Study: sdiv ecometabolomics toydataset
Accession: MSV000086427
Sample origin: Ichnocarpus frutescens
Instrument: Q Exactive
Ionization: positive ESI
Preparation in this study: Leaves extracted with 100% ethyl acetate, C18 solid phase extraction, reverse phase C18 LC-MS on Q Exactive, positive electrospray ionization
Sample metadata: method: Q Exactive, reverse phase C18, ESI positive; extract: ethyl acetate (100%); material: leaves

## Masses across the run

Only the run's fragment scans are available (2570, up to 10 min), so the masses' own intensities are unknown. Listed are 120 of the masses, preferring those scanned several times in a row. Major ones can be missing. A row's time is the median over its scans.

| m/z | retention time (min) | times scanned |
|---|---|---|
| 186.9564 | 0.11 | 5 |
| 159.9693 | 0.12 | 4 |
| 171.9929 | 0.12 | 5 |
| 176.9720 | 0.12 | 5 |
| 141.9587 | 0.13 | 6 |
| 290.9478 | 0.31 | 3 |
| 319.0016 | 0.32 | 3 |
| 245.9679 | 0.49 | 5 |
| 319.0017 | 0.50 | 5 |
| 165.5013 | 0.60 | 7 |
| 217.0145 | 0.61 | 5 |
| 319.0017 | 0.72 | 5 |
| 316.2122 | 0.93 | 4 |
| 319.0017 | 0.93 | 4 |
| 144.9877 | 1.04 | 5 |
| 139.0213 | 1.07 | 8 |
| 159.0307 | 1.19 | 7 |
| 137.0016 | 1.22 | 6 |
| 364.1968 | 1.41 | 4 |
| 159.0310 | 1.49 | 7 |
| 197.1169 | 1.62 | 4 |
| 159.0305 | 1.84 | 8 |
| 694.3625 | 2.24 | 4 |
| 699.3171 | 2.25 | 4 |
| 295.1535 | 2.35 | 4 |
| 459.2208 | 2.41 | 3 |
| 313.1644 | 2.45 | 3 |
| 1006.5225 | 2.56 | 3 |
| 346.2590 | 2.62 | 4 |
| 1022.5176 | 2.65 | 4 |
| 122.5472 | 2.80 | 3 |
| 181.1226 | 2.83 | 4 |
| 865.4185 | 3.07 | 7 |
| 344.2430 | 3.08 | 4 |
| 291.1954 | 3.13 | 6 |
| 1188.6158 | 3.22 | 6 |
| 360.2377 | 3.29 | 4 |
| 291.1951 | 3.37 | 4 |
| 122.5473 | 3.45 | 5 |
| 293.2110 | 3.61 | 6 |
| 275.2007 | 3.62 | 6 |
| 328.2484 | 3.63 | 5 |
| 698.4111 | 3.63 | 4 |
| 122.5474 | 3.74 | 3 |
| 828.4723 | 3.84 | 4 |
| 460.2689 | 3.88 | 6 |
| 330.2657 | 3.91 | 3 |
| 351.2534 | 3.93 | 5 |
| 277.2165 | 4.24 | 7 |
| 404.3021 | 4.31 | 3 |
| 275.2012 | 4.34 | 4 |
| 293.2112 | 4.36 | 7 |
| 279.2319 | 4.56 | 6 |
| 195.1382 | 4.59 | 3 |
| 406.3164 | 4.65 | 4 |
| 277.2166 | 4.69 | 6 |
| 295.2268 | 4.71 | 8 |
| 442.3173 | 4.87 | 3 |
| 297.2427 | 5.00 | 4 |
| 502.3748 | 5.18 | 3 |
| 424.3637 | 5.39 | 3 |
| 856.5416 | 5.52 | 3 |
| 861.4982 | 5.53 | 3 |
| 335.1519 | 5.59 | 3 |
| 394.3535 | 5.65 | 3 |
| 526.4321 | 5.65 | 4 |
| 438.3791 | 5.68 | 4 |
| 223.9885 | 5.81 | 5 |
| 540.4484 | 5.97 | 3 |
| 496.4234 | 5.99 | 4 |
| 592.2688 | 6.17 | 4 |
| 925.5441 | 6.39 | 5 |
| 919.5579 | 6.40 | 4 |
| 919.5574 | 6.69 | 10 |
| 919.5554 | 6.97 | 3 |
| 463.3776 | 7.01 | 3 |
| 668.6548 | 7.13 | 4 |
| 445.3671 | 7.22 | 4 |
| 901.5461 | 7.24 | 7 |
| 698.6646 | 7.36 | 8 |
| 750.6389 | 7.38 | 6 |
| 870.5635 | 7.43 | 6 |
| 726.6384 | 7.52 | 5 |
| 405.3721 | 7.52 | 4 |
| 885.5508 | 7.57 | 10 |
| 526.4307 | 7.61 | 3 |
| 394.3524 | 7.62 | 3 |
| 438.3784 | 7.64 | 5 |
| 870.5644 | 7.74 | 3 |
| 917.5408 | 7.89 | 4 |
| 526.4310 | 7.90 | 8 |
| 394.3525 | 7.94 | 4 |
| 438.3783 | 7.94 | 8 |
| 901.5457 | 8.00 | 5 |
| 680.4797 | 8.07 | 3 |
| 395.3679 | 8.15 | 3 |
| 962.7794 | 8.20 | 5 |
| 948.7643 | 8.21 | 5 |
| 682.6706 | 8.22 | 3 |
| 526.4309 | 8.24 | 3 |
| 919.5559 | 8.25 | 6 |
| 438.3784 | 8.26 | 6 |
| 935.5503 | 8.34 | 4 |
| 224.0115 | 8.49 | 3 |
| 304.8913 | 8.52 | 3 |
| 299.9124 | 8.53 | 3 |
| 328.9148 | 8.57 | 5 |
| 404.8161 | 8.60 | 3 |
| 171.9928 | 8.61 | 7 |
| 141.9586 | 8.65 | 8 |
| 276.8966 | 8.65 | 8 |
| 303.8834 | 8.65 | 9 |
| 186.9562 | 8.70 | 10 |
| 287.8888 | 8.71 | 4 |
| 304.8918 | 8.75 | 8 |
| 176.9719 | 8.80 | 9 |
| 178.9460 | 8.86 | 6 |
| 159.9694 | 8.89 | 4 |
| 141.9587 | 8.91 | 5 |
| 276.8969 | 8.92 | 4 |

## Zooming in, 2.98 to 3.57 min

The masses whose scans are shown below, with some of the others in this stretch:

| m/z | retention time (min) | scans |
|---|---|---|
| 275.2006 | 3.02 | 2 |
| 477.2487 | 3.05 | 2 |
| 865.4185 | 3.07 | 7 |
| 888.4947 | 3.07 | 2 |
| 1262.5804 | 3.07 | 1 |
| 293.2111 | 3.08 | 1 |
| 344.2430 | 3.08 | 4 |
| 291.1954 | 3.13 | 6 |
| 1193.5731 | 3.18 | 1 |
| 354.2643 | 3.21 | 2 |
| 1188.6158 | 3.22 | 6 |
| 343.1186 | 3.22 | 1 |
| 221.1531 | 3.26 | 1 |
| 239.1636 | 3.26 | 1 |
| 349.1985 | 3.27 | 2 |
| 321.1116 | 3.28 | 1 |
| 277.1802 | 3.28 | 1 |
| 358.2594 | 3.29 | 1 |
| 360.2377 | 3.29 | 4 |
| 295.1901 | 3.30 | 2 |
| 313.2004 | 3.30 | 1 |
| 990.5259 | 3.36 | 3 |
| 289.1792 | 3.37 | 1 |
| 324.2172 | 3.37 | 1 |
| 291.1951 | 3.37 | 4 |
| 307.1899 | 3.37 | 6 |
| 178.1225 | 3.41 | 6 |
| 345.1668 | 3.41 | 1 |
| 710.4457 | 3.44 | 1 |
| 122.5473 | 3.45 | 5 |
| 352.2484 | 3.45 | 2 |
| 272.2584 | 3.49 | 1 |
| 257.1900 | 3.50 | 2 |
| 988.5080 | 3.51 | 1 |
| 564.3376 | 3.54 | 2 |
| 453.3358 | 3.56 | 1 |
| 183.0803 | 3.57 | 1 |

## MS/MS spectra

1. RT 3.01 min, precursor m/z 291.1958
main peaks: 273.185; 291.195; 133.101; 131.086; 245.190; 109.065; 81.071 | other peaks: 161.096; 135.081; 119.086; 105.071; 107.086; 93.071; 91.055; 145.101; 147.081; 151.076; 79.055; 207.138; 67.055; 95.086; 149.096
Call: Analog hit: Prostaglandin A1 | CCCCCC(O)C=CC1C=CC(=O)C1CCCCCCC(=O)O | [M+H-H2O]+ | delta -28.0313 | -C2H4. (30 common, 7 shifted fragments) That gives C18H27O3+. The link is tentative.
Peak assignments: m/z 291.195 precursor | m/z 273.185 C18H25O2+ (H2O lost) | m/z 245.190 C17H25O+ (CH2O2 lost) | m/z 161.096 C11H13O+ (C7H14O2 lost) | m/z 147.081 C10H11O+ (C8H16O2 lost) | m/z 145.101 C11H13+ (C7H14O3 lost) | m/z 135.081 C9H11O+ (C9H16O2 lost) | m/z 133.101 C10H13+ (C8H14O3 lost) | m/z 131.086 C10H11+ (C8H16O3 lost) | m/z 119.086 C9H11+ (C9H16O3 lost) | m/z 109.065 C7H9O+ (C11H18O2 lost) | m/z 107.086 C8H11+ (C10H16O3 lost) | m/z 105.071 C8H9+ (C10H18O3 lost) | m/z 95.086 C7H11+ (C11H16O3 lost) | m/z 93.071 C7H9+ (C11H18O3 lost) | m/z 91.055 C7H7+ | m/z 81.071 C6H9+ | m/z 79.055 C6H7+ | m/z 67.055 C5H7+

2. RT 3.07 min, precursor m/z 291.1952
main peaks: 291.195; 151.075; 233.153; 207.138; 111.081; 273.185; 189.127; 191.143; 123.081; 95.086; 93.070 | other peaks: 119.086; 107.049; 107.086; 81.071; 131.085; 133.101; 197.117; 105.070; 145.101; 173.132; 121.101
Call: Composition C18H27O3+; not identified further.
Peak assignments: m/z 291.195 precursor | m/z 273.185 C18H25O2+ (H2O lost) | m/z 233.153 C15H21O2+ (C3H6O lost) | m/z 207.138 C13H19O2+ (C5H8O lost) | m/z 197.117 C11H17O3+ (C7H10 lost) | m/z 191.143 C13H19O+ (C5H8O2 lost) | m/z 189.127 C13H17O+ (C5H10O2 lost) | m/z 173.132 C13H17+ (C5H10O3 lost) | m/z 151.075 C9H11O2+ (C9H16O lost) | m/z 145.101 C11H13+ (C7H14O3 lost) | m/z 133.101 C10H13+ (C8H14O3 lost) | m/z 131.085 C10H11+ (C8H16O3 lost) | m/z 123.081 C8H11O+ (C10H16O2 lost) | m/z 121.101 C9H13+ (C9H14O3 lost) | m/z 119.086 C9H11+ (C9H16O3 lost) | m/z 111.081 C7H11O+ (C11H16O2 lost) | m/z 107.086 C8H11+ (C10H16O3 lost) | m/z 107.049 C7H7O+ (C11H20O2 lost) | m/z 105.070 C8H9+ (C10H18O3 lost) | m/z 95.086 C7H11+ (C11H16O3 lost) | m/z 93.070 C7H9+ (C11H18O3 lost) | m/z 81.071 C6H9+

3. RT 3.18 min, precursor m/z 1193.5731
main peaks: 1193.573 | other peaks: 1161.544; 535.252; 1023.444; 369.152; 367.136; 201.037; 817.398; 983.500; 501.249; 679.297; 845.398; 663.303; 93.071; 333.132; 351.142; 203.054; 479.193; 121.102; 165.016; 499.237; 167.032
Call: Likely formula C58H90O24 ([M+Na]+, ion C58H90NaO24+). Another ion of the same compound would help confirm this.
Peak assignments: m/z 1193.573 precursor | m/z 1161.544 C57H86NaO23+ (CH4O lost) | m/z 351.142 C16H24NaO7+ | m/z 333.132 C16H22NaO6+ | m/z 203.054 C6H12NaO6+ | m/z 201.037 C6H10NaO6+ | m/z 167.032 C6H8NaO4+ | m/z 165.016 C6H6NaO4+ | m/z 121.102 C9H13+ | m/z 93.071 C7H9+

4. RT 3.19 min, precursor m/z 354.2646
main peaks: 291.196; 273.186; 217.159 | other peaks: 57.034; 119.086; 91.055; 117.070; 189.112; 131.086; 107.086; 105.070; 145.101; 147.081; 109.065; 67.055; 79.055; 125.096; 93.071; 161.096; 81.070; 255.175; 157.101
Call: Likely formula C20H32O4 ([M+NH4]+, ion C20H36NO4+).
Peak assignments: m/z 291.196 C18H27O3+ | m/z 273.186 C18H25O2+ | m/z 189.112 C9H17O4+ (C11H19N lost) | m/z 147.081 C10H11O+ | m/z 145.101 C11H13+ | m/z 131.086 C10H11+ | m/z 125.096 C8H13O+ | m/z 119.086 C9H11+ | m/z 117.070 C9H9+ | m/z 109.065 C7H9O+ | m/z 107.086 C8H11+ | m/z 105.070 C8H9+ | m/z 93.071 C7H9+ | m/z 91.055 C7H7+ | m/z 79.055 C6H7+ | m/z 67.055 C5H7+ | m/z 57.034 C3H5O+

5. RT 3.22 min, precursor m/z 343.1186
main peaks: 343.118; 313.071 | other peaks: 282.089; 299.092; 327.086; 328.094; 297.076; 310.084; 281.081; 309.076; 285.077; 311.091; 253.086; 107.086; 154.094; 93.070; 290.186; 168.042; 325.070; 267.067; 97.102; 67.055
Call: Scutellarein tetramethyl ether, COc1ccc(-c2cc(=O)c3c(OC)c(OC)c(OC)cc3o2)cc1 or a close isomer (C19H18O6, [M+H]+). Class: Flavonoids.
Peak assignments: m/z 343.118 precursor | m/z 328.094 C18H16O6+• | m/z 327.086 C18H15O6+ (CH4 lost) | m/z 313.071 C17H13O6+ (C2H6 lost) | m/z 311.091 C18H15O5+ (CH4O lost) | m/z 310.084 C18H14O5+• | m/z 309.076 C18H13O5+ | m/z 299.092 C17H15O5+ (C2H4O lost) | m/z 297.076 C17H13O5+ (C2H6O lost) | m/z 285.077 C16H13O5+ (C3H6O lost) | m/z 282.089 C17H14O4+• | m/z 281.081 C17H13O4+ (C2H6O2 lost)
Candidates for C19H18O6 [M+H]+, with the chance of each: Scutellarein tetramethyl ether, COc1ccc(-c2cc(=O)c3c(OC)c(OC)c(OC)cc3o2)cc1, p=40% | 2-(4-hydroxy-3-methylphenyl)-5,6,7-trimethoxychromen-4-one, COc1cc2oc(-c3ccc(O)c(C)c3)cc(=O)c2c(OC)c1OC, p=3% | something else, p=57%

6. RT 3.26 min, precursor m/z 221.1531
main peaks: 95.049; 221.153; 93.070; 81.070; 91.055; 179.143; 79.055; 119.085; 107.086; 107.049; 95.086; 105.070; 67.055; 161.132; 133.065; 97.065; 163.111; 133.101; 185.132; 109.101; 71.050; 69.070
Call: Composition C14H21O2+; not identified further.
Peak assignments: m/z 221.153 precursor | m/z 185.132 C14H17+ (2 H2O lost) | m/z 179.143 C12H19O+ (C2H2O lost) | m/z 163.111 C11H15O+ (C3H6O lost) | m/z 161.132 C12H17+ (C2H4O2 lost) | m/z 133.101 C10H13+ (C4H8O2 lost) | m/z 133.065 C9H9O+ (C5H12O lost) | m/z 119.085 C9H11+ (C5H10O2 lost) | m/z 109.101 C8H13+ (C6H8O2 lost) | m/z 107.086 C8H11+ (C6H10O2 lost) | m/z 107.049 C7H7O+ (C7H14O lost) | m/z 105.070 C8H9+ (C6H12O2 lost) | m/z 97.065 C6H9O+ (C8H12O lost) | m/z 95.086 C7H11+ (C7H10O2 lost) | m/z 95.049 C6H7O+ (C8H14O lost) | m/z 93.070 C7H9+ (C7H12O2 lost) | m/z 91.055 C7H7+ (C7H14O2 lost) | m/z 81.070 C6H9+ (C8H12O2 lost) | m/z 79.055 C6H7+ (C8H14O2 lost) | m/z 71.050 C4H7O+ (C10H14O lost) | m/z 69.070 C5H9+ (C9H12O2 lost) | m/z 67.055 C5H7+ (C9H14O2 lost)

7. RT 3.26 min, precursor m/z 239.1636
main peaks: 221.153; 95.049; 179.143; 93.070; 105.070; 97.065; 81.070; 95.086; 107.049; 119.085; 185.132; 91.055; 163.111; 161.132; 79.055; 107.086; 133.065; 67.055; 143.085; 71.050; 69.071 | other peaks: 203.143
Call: Composition C14H23O3+; not identified further.
Peak assignments: m/z 221.153 C14H21O2+ (H2O lost) | m/z 203.143 C14H19O+ (2 H2O lost) | m/z 185.132 C14H17+ (3 H2O lost) | m/z 179.143 C12H19O+ (C2H4O2 lost) | m/z 163.111 C11H15O+ (C3H8O2 lost) | m/z 161.132 C12H17+ (C2H6O3 lost) | m/z 143.085 C11H11+ | m/z 119.085 C9H11+ (C5H12O3 lost) | m/z 107.086 C8H11+ (C6H12O3 lost) | m/z 107.049 C7H7O+ (C7H16O2 lost) | m/z 105.070 C8H9+ (C6H14O3 lost) | m/z 97.065 C6H9O+ (C8H14O2 lost) | m/z 95.086 C7H11+ (C7H12O3 lost) | m/z 95.049 C6H7O+ (C8H16O2 lost) | m/z 93.070 C7H9+ (C7H14O3 lost) | m/z 91.055 C7H7+ (C7H16O3 lost) | m/z 81.070 C6H9+ (C8H14O3 lost) | m/z 79.055 C6H7+ (C8H16O3 lost) | m/z 71.050 C4H7O+ (C10H16O2 lost) | m/z 69.071 C5H9+ (C9H14O3 lost) | m/z 67.055 C5H7+ (C9H16O3 lost)

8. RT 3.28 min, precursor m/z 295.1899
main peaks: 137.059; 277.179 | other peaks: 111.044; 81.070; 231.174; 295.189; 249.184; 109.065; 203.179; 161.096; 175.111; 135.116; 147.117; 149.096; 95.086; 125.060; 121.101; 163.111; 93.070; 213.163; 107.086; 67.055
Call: Composition C17H27O4+; not identified further.
Peak assignments: m/z 295.189 precursor | m/z 277.179 C17H25O3+ (H2O lost) | m/z 249.184 C16H25O2+ (CH2O2 lost) | m/z 231.174 C16H23O+ (CH2O2 + H2O lost) | m/z 203.179 C15H23+ (C2H4O4 lost) | m/z 175.111 C12H15O+ (C5H12O3 lost) | m/z 161.096 C11H13O+ (C6H14O3 lost) | m/z 147.117 C11H15+ (C6H12O4 lost) | m/z 137.059 C8H9O2+ (C9H18O2 lost) | m/z 135.116 C10H15+ (C7H12O4 lost) | m/z 111.044 C6H7O2+ (C11H20O2 lost) | m/z 109.065 C7H9O+ (C10H18O3 lost) | m/z 81.070 C6H9+

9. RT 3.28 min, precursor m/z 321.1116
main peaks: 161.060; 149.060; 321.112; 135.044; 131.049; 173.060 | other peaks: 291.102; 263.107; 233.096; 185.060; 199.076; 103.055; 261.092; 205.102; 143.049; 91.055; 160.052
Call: Composition C20H17O4+; not identified further.
Peak assignments: m/z 321.112 precursor | m/z 291.102 C19H15O3+ (CH2O lost) | m/z 263.107 C18H15O2+ (C2H2O2 lost) | m/z 261.092 C18H13O2+ (C2H4O2 lost) | m/z 233.096 C17H13O+ (C3H4O3 lost) | m/z 199.076 C13H11O2+ (C7H6O2 lost) | m/z 185.060 C12H9O2+ (C8H8O2 lost) | m/z 173.060 C11H9O2+ (C9H8O2 lost) | m/z 161.060 C10H9O2+ (C10H8O2 lost) | m/z 149.060 C9H9O2+ (C11H8O2 lost) | m/z 135.044 C8H7O2+ (C12H10O2 lost) | m/z 131.049 C9H7O+ (C11H10O3 lost) | m/z 103.055 C8H7+

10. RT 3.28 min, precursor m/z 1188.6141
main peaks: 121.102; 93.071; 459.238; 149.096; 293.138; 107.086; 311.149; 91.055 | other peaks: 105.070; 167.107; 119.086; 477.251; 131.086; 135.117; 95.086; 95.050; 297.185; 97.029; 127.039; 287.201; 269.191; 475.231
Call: Comes out with scan 3, and the two masses fit one molecule, C58H90O24, as [M+Na]+ there and [M+NH4]+ here. So this ion is probably C58H94NO24+.
Peak assignments: m/z 477.251 C26H37O8+ | m/z 459.238 C26H35O7+ | m/z 311.149 C16H23O6+ | m/z 297.185 C20H25O2+ | m/z 293.138 C16H21O5+ | m/z 287.201 C19H27O2+ | m/z 269.191 C19H25O+ | m/z 167.107 C10H15O2+ | m/z 149.096 C10H13O+ | m/z 135.117 C10H15+ | m/z 131.086 C10H11+ | m/z 127.039 C6H7O3+ | m/z 121.102 C9H13+ | m/z 119.086 C9H11+ | m/z 107.086 C8H11+ | m/z 105.070 C8H9+ | m/z 97.029 C5H5O2+ | m/z 95.086 C7H11+ | m/z 95.050 C6H7O+ | m/z 93.071 C7H9+ | m/z 91.055 C7H7+

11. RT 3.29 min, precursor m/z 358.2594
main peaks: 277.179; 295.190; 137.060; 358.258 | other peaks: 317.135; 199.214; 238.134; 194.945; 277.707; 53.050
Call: [M+NH4]+ of C19H32O5; a weak lead is COC(=O)CCCCCCCCCCC1(OC)OC(=O)C(C)=C1C or something close to it.
Peak assignments: m/z 358.258 precursor | m/z 295.190 C17H27O4+ | m/z 277.179 C17H25O3+ | m/z 137.060 C8H9O2+

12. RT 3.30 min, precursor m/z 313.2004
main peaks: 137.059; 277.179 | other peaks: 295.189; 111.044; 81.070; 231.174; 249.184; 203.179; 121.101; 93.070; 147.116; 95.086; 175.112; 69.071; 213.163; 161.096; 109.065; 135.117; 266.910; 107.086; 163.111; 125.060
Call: Composition C17H29O5+; not identified further.
Peak assignments: m/z 295.189 C17H27O4+ (H2O lost) | m/z 277.179 C17H25O3+ (2 H2O lost) | m/z 249.184 C16H25O2+ (CH2O2 + H2O lost) | m/z 231.174 C16H23O+ | m/z 213.163 C16H21+ | m/z 203.179 C15H23+ (C2H6O5 lost) | m/z 161.096 C11H13O+ | m/z 147.116 C11H15+ (C6H14O5 lost) | m/z 137.059 C8H9O2+ (C9H20O3 lost) | m/z 121.101 C9H13+ (C8H16O5 lost) | m/z 111.044 C6H7O2+ | m/z 109.065 C7H9O+ | m/z 95.086 C7H11+ | m/z 93.070 C7H9+ | m/z 81.070 C6H9+ | m/z 69.071 C5H9+

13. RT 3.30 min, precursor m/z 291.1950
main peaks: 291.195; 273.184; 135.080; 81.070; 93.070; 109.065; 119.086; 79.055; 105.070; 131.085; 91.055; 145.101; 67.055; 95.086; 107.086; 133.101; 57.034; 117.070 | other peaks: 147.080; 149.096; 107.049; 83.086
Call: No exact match. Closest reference: FA 18:2;O3 ([M+H-2H2O]+ 293.2111), shifted by -2.0157 (-H2). 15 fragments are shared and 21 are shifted. That gives C18H27O3+. The link is tentative.
Peak assignments: m/z 291.195 precursor | m/z 273.184 C18H25O2+ (H2O lost) | m/z 149.096 C10H13O+ (C8H14O2 lost) | m/z 147.080 C10H11O+ (C8H16O2 lost) | m/z 145.101 C11H13+ (C7H14O3 lost) | m/z 135.080 C9H11O+ (C9H16O2 lost) | m/z 133.101 C10H13+ (C8H14O3 lost) | m/z 131.085 C10H11+ (C8H16O3 lost) | m/z 119.086 C9H11+ (C9H16O3 lost) | m/z 117.070 C9H9+ (C9H18O3 lost) | m/z 109.065 C7H9O+ (C11H18O2 lost) | m/z 107.086 C8H11+ (C10H16O3 lost) | m/z 107.049 C7H7O+ (C11H20O2 lost) | m/z 105.070 C8H9+ (C10H18O3 lost) | m/z 95.086 C7H11+ (C11H16O3 lost) | m/z 93.070 C7H9+ (C11H18O3 lost) | m/z 91.055 C7H7+ | m/z 83.086 C6H11+ | m/z 81.070 C6H9+ | m/z 79.055 C6H7+ | m/z 67.055 C5H7+

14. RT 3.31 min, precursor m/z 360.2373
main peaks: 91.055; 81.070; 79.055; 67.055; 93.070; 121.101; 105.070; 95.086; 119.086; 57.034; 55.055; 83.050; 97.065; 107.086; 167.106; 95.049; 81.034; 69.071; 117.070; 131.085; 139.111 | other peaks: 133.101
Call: Likely formula C18H30O6 ([M+NH4]+, ion C18H34NO6+).
Peak assignments: m/z 167.106 C10H15O2+ (C8H19NO4 lost) | m/z 139.111 C9H15O+ | m/z 133.101 C10H13+ | m/z 131.085 C10H11+ | m/z 121.101 C9H13+ | m/z 119.086 C9H11+ | m/z 117.070 C9H9+ | m/z 107.086 C8H11+ | m/z 105.070 C8H9+ | m/z 97.065 C6H9O+ | m/z 95.086 C7H11+ | m/z 95.049 C6H7O+ | m/z 93.070 C7H9+ | m/z 91.055 C7H7+ | m/z 83.050 C5H7O+ | m/z 81.070 C6H9+ | m/z 81.034 C5H5O+ | m/z 79.055 C6H7+ | m/z 69.071 C5H9+ | m/z 67.055 C5H7+ | m/z 57.034 C3H5O+ | m/z 55.055 C4H7+

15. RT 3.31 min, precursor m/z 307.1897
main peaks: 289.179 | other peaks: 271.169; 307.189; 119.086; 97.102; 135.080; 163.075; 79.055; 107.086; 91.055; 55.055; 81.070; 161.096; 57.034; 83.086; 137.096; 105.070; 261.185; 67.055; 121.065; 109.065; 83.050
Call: Tentatively the lipid FA 18:5;O2 (C18H26O4, [M+H]+).
Peak assignments: m/z 307.189 precursor | m/z 289.179 C18H25O3+ (H2O lost) | m/z 271.169 C18H23O2+ (2 H2O lost) | m/z 261.185 C17H25O2+ (CH2O2 lost) | m/z 163.075 C10H11O2+ (C8H16O2 lost) | m/z 161.096 C11H13O+ (C7H14O3 lost) | m/z 137.096 C9H13O+ (C9H14O3 lost) | m/z 135.080 C9H11O+ (C9H16O3 lost) | m/z 121.065 C8H9O+ (C10H18O3 lost) | m/z 119.086 C9H11+ (C9H16O4 lost) | m/z 109.065 C7H9O+ (C11H18O3 lost) | m/z 107.086 C8H11+ | m/z 105.070 C8H9+ | m/z 97.102 C7H13+ | m/z 91.055 C7H7+ | m/z 83.086 C6H11+ | m/z 83.050 C5H7O+ | m/z 81.070 C6H9+ | m/z 79.055 C6H7+ | m/z 67.055 C5H7+ | m/z 57.034 C3H5O+ | m/z 55.055 C4H7+

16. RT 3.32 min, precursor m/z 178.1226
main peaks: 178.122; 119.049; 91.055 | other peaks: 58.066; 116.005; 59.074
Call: Composition C11H16NO+; not identified further. Class: Benzene and substituted derivatives.
Peak assignments: m/z 178.122 precursor | m/z 119.049 C8H7O+ (C3H9N lost) | m/z 91.055 C7H7+ (C4H9NO lost) | m/z 58.066 C3H8N+ (C8H8O lost)
Candidates for C11H16NO [M]+, with the chance of each: (3-formylphenyl)methyl-trimethylazanium, C[N+](C)(C)Cc1cccc(C=O)c1, p=34% | (2-formylphenyl)methyl-trimethylazanium, C[N+](C)(C)Cc1ccccc1C=O, p=27% | trimethyl(phenacyl)azanium, C[N+](C)(C)CC(=O)c1ccccc1, p=16% | (4-formylphenyl)methyl-trimethylazanium, C[N+](C)(C)Cc1ccc(C=O)cc1, p=4% | something else, p=19%

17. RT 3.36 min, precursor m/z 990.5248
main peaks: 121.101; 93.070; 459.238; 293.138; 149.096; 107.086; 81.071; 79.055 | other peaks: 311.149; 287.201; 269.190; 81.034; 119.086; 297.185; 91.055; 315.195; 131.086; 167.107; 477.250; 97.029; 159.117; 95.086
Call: Ion formula probably C48H80NO20+.
Peak assignments: m/z 477.250 C26H37O8+ | m/z 459.238 C26H35O7+ | m/z 315.195 C20H27O3+ | m/z 311.149 C16H23O6+ | m/z 297.185 C20H25O2+ | m/z 293.138 C16H21O5+ | m/z 287.201 C19H27O2+ | m/z 269.190 C19H25O+ | m/z 167.107 C10H15O2+ | m/z 159.117 C12H15+ | m/z 149.096 C10H13O+ | m/z 131.086 C10H11+ | m/z 121.101 C9H13+ | m/z 119.086 C9H11+ | m/z 107.086 C8H11+ | m/z 97.029 C5H5O2+ | m/z 95.086 C7H11+ | m/z 93.070 C7H9+ | m/z 91.055 C7H7+ | m/z 81.071 C6H9+ | m/z 81.034 C5H5O+ | m/z 79.055 C6H7+

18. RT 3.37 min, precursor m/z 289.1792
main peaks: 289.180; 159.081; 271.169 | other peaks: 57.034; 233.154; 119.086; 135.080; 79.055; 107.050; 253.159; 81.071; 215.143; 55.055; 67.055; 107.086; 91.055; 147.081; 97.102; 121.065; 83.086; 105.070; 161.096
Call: Comes out with scan 15, and the two masses fit one molecule, C18H26O4, as [M+H]+ there and [M+H-H2O]+ here. That would make the ion C18H25O3+.
Peak assignments: m/z 289.180 precursor | m/z 271.169 C18H23O2+ (H2O lost) | m/z 253.159 C18H21O+ (2 H2O lost) | m/z 233.154 C15H21O2+ (C3H4O lost) | m/z 215.143 C15H19O+ (C3H6O2 lost) | m/z 161.096 C11H13O+ (C7H12O2 lost) | m/z 159.081 C11H11O+ (C7H14O2 lost) | m/z 147.081 C10H11O+ (C8H14O2 lost) | m/z 135.080 C9H11O+ (C9H14O2 lost) | m/z 121.065 C8H9O+ (C10H16O2 lost) | m/z 119.086 C9H11+ (C9H14O3 lost) | m/z 107.086 C8H11+ (C10H14O3 lost) | m/z 107.050 C7H7O+ (C11H18O2 lost) | m/z 105.070 C8H9+ (C10H16O3 lost) | m/z 97.102 C7H13+ (C11H12O3 lost) | m/z 91.055 C7H7+ (C11H18O3 lost) | m/z 83.086 C6H11+ | m/z 81.071 C6H9+ | m/z 79.055 C6H7+ | m/z 67.055 C5H7+ | m/z 57.034 C3H5O+ | m/z 55.055 C4H7+

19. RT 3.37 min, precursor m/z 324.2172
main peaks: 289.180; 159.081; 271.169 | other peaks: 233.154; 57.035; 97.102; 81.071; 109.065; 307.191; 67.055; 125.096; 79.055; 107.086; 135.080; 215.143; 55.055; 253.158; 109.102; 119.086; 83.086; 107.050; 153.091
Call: Appears at about the same time as scan 15, and the two masses fit one molecule, C18H26O4, as [M+H]+ there and [M+NH4]+ here. That would make the ion C18H30NO4+.
Peak assignments: m/z 307.191 C18H27O4+ (NH3 lost) | m/z 289.180 C18H25O3+ (H2O + NH3 lost) | m/z 271.169 C18H23O2+ (2 H2O + NH3 lost) | m/z 253.158 C18H21O+ | m/z 233.154 C15H21O2+ (C3H9NO2 lost) | m/z 215.143 C15H19O+ | m/z 159.081 C11H11O+ | m/z 153.091 C9H13O2+ (C9H17NO2 lost) | m/z 135.080 C9H11O+ (C9H19NO3 lost) | m/z 125.096 C8H13O+ (C10H17NO3 lost) | m/z 119.086 C9H11+ | m/z 109.102 C8H13+ | m/z 109.065 C7H9O+ | m/z 107.086 C8H11+ | m/z 107.050 C7H7O+ | m/z 97.102 C7H13+ | m/z 83.086 C6H11+ | m/z 81.071 C6H9+ | m/z 79.055 C6H7+ | m/z 67.055 C5H7+ | m/z 57.035 C3H5O+ | m/z 55.055 C4H7+

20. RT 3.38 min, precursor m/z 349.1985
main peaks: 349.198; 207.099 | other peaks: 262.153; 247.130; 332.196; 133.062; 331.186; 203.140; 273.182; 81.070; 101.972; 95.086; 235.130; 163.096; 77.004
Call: Likely formula C18H30O5 ([M+Na]+, ion C18H30NaO5+).
Peak assignments: m/z 349.198 precursor | m/z 332.196 C18H29NaO4+• | m/z 273.182 C16H26NaO2+ (C2H4O3 lost) | m/z 247.130 C13H20NaO3+ (C5H10O2 lost) | m/z 235.130 C12H20NaO3+ (C6H10O2 lost) | m/z 207.099 C10H16NaO3+ (C8H14O2 lost) | m/z 203.140 C12H20NaO+ (C6H10O4 lost) | m/z 163.096 C7H15O4+ (C11H15NaO lost) | m/z 133.062 C7H10NaO+ | m/z 95.086 C7H11+ | m/z 81.070 C6H9+

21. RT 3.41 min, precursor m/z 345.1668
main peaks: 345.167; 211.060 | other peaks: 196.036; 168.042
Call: Tentative formulas, best first: C15H25N2O7+, score 0.11. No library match.

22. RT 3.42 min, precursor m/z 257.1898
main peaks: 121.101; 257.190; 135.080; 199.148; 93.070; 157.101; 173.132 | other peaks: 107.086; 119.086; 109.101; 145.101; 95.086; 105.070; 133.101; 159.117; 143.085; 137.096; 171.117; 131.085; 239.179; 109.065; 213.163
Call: Composition C18H25O+; not identified further. Class: Prenol lipids.
Peak assignments: m/z 257.190 precursor | m/z 239.179 C18H23+ (H2O lost) | m/z 213.163 C16H21+ (C2H4O lost) | m/z 199.148 C15H19+ (C3H6O lost) | m/z 173.132 C13H17+ (C5H8O lost) | m/z 171.117 C13H15+ (C5H10O lost) | m/z 159.117 C12H15+ (C6H10O lost) | m/z 157.101 C12H13+ (C6H12O lost) | m/z 145.101 C11H13+ (C7H12O lost) | m/z 143.085 C11H11+ (C7H14O lost) | m/z 137.096 C9H13O+ (C9H12 lost) | m/z 135.080 C9H11O+ (C9H14 lost) | m/z 133.101 C10H13+ (C8H12O lost) | m/z 131.085 C10H11+ (C8H14O lost) | m/z 121.101 C9H13+ (C9H12O lost) | m/z 119.086 C9H11+ (C9H14O lost) | m/z 109.101 C8H13+ (C10H12O lost) | m/z 109.065 C7H9O+ (C11H16 lost) | m/z 107.086 C8H11+ (C10H14O lost) | m/z 105.070 C8H9+ (C10H16O lost) | m/z 95.086 C7H11+ (C11H14O lost) | m/z 93.070 C7H9+ (C11H16O lost)

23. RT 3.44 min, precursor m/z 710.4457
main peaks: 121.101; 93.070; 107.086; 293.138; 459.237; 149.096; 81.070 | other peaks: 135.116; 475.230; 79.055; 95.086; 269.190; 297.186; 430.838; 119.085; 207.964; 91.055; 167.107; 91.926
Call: Fragments with one fitting formula: 121.101 C9H13+, 119.085 C9H11+, 107.086 C8H11+, 95.086 C7H11+, 93.070 C7H9+, 91.055 C7H7+, 81.070 C6H9+, 79.055 C6H7+. Formula: undetermined. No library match.

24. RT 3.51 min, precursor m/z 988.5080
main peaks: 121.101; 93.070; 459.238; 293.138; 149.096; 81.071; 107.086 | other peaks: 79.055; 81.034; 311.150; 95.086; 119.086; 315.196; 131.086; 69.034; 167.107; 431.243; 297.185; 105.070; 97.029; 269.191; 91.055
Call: Ion formula probably C48H78NO20+.
Peak assignments: m/z 459.238 C26H35O7+ | m/z 431.243 C25H35O6+ | m/z 315.196 C20H27O3+ | m/z 311.150 C16H23O6+ | m/z 297.185 C20H25O2+ | m/z 293.138 C16H21O5+ | m/z 269.191 C19H25O+ | m/z 167.107 C10H15O2+ | m/z 149.096 C10H13O+ | m/z 131.086 C10H11+ | m/z 121.101 C9H13+ | m/z 119.086 C9H11+ | m/z 107.086 C8H11+ | m/z 105.070 C8H9+ | m/z 97.029 C5H5O2+ | m/z 95.086 C7H11+ | m/z 93.070 C7H9+ | m/z 91.055 C7H7+ | m/z 81.071 C6H9+ | m/z 81.034 C5H5O+ | m/z 79.055 C6H7+ | m/z 69.034 C4H5O+

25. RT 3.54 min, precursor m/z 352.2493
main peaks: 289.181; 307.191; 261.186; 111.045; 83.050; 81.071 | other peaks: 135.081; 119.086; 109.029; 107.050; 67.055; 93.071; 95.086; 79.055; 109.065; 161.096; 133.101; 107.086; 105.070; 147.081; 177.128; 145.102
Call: Likely formula C20H30O4 ([M+NH4]+, ion C20H34NO4+).
Peak assignments: m/z 307.191 C18H27O4+ (C2H7N lost) | m/z 289.181 C18H25O3+ | m/z 261.186 C17H25O2+ (C3H9NO2 lost) | m/z 177.128 C12H17O+ (C8H17NO3 lost) | m/z 161.096 C11H13O+ (C9H21NO3 lost) | m/z 147.081 C10H11O+ | m/z 145.102 C11H13+ | m/z 135.081 C9H11O+ | m/z 133.101 C10H13+ | m/z 119.086 C9H11+ | m/z 111.045 C6H7O2+ | m/z 109.065 C7H9O+ | m/z 109.029 C6H5O2+ | m/z 107.086 C8H11+ | m/z 107.050 C7H7O+ | m/z 105.070 C8H9+ | m/z 95.086 C7H11+ | m/z 93.071 C7H9+ | m/z 83.050 C5H7O+ | m/z 81.071 C6H9+ | m/z 79.055 C6H7+ | m/z 67.055 C5H7+

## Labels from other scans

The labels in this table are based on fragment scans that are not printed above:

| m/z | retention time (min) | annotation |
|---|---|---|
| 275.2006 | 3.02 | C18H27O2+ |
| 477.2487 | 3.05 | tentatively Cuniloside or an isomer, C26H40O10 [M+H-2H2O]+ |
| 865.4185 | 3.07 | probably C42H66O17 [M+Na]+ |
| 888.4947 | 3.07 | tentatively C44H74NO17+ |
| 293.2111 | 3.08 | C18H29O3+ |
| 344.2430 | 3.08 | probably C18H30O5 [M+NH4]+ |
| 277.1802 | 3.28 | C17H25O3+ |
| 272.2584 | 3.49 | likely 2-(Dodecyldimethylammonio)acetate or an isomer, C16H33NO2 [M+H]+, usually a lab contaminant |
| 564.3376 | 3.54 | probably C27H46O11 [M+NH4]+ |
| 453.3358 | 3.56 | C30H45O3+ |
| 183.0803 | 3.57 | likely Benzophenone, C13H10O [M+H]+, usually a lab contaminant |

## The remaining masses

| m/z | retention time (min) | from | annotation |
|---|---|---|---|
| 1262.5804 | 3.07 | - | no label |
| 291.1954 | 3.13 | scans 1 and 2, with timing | probably [M+H-2H2O]+ of the molecule that gives 344.2430 (C18H30O5) |
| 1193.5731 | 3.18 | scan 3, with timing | probably [M+Na]+ of the molecule that gives 1188.6158 (C58H90O24) |
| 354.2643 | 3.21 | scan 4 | probably C20H32O4 [M+NH4]+ |
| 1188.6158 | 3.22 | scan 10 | probably C58H90O24 [M+NH4]+ |
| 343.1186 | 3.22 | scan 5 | Scutellarein tetramethyl ether or an isomer, C19H18O6 [M+H]+ |
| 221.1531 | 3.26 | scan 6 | C14H21O2+ |
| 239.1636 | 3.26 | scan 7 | C14H23O3+ |
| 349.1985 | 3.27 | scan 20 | probably C18H30O5 [M+Na]+ |
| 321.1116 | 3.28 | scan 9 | C20H17O4+ |
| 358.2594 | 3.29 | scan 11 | tentatively COC(=O)CCCCCCCCCCC1(OC)OC(=O)C(C)=C1C or an isomer, C19H32O5 [M+NH4]+ |
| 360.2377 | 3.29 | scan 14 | probably C18H30O6 [M+NH4]+ |
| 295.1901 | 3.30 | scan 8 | C17H27O4+ |
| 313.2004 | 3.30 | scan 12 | C17H29O5+ |
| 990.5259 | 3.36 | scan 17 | tentatively C48H80NO20+ |
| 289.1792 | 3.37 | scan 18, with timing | probably [M+H-H2O]+ of the molecule that gives 307.1899 (tentatively FA 18:5;O2) |
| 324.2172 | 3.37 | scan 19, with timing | probably [M+NH4]+ of the molecule that gives 307.1899 (tentatively FA 18:5;O2) |
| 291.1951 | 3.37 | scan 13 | C18H27O3+ |
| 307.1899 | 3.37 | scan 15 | tentatively FA 18:5;O2, C18H26O4 [M+H]+ |
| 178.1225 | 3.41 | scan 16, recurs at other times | C11H16NO+ (perhaps background, or a peak's tail) |
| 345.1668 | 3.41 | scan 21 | no label |
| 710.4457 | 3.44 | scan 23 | no label |
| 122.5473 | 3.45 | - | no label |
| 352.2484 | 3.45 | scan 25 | probably C20H30O4 [M+NH4]+ |
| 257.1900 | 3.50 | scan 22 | C18H25O+ |
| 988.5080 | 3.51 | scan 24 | tentatively C48H78NO20+ |

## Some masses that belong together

- At 3.08 min, 2 masses probably come from one molecule, C18H30O5: 344.2430 [M+NH4]+ and 291.1954 [M+H-2H2O]+.
- At 3.22 min, 2 masses probably come from one molecule, C58H90O24: 1188.6158 [M+NH4]+ and 1193.5731 [M+Na]+.
- At 3.37 min, 3 masses probably come from one molecule, tentatively FA 18:5;O2 (C18H26O4): 307.1899 [M+H]+, 324.2172 [M+NH4]+ and 289.1792 [M+H-H2O]+.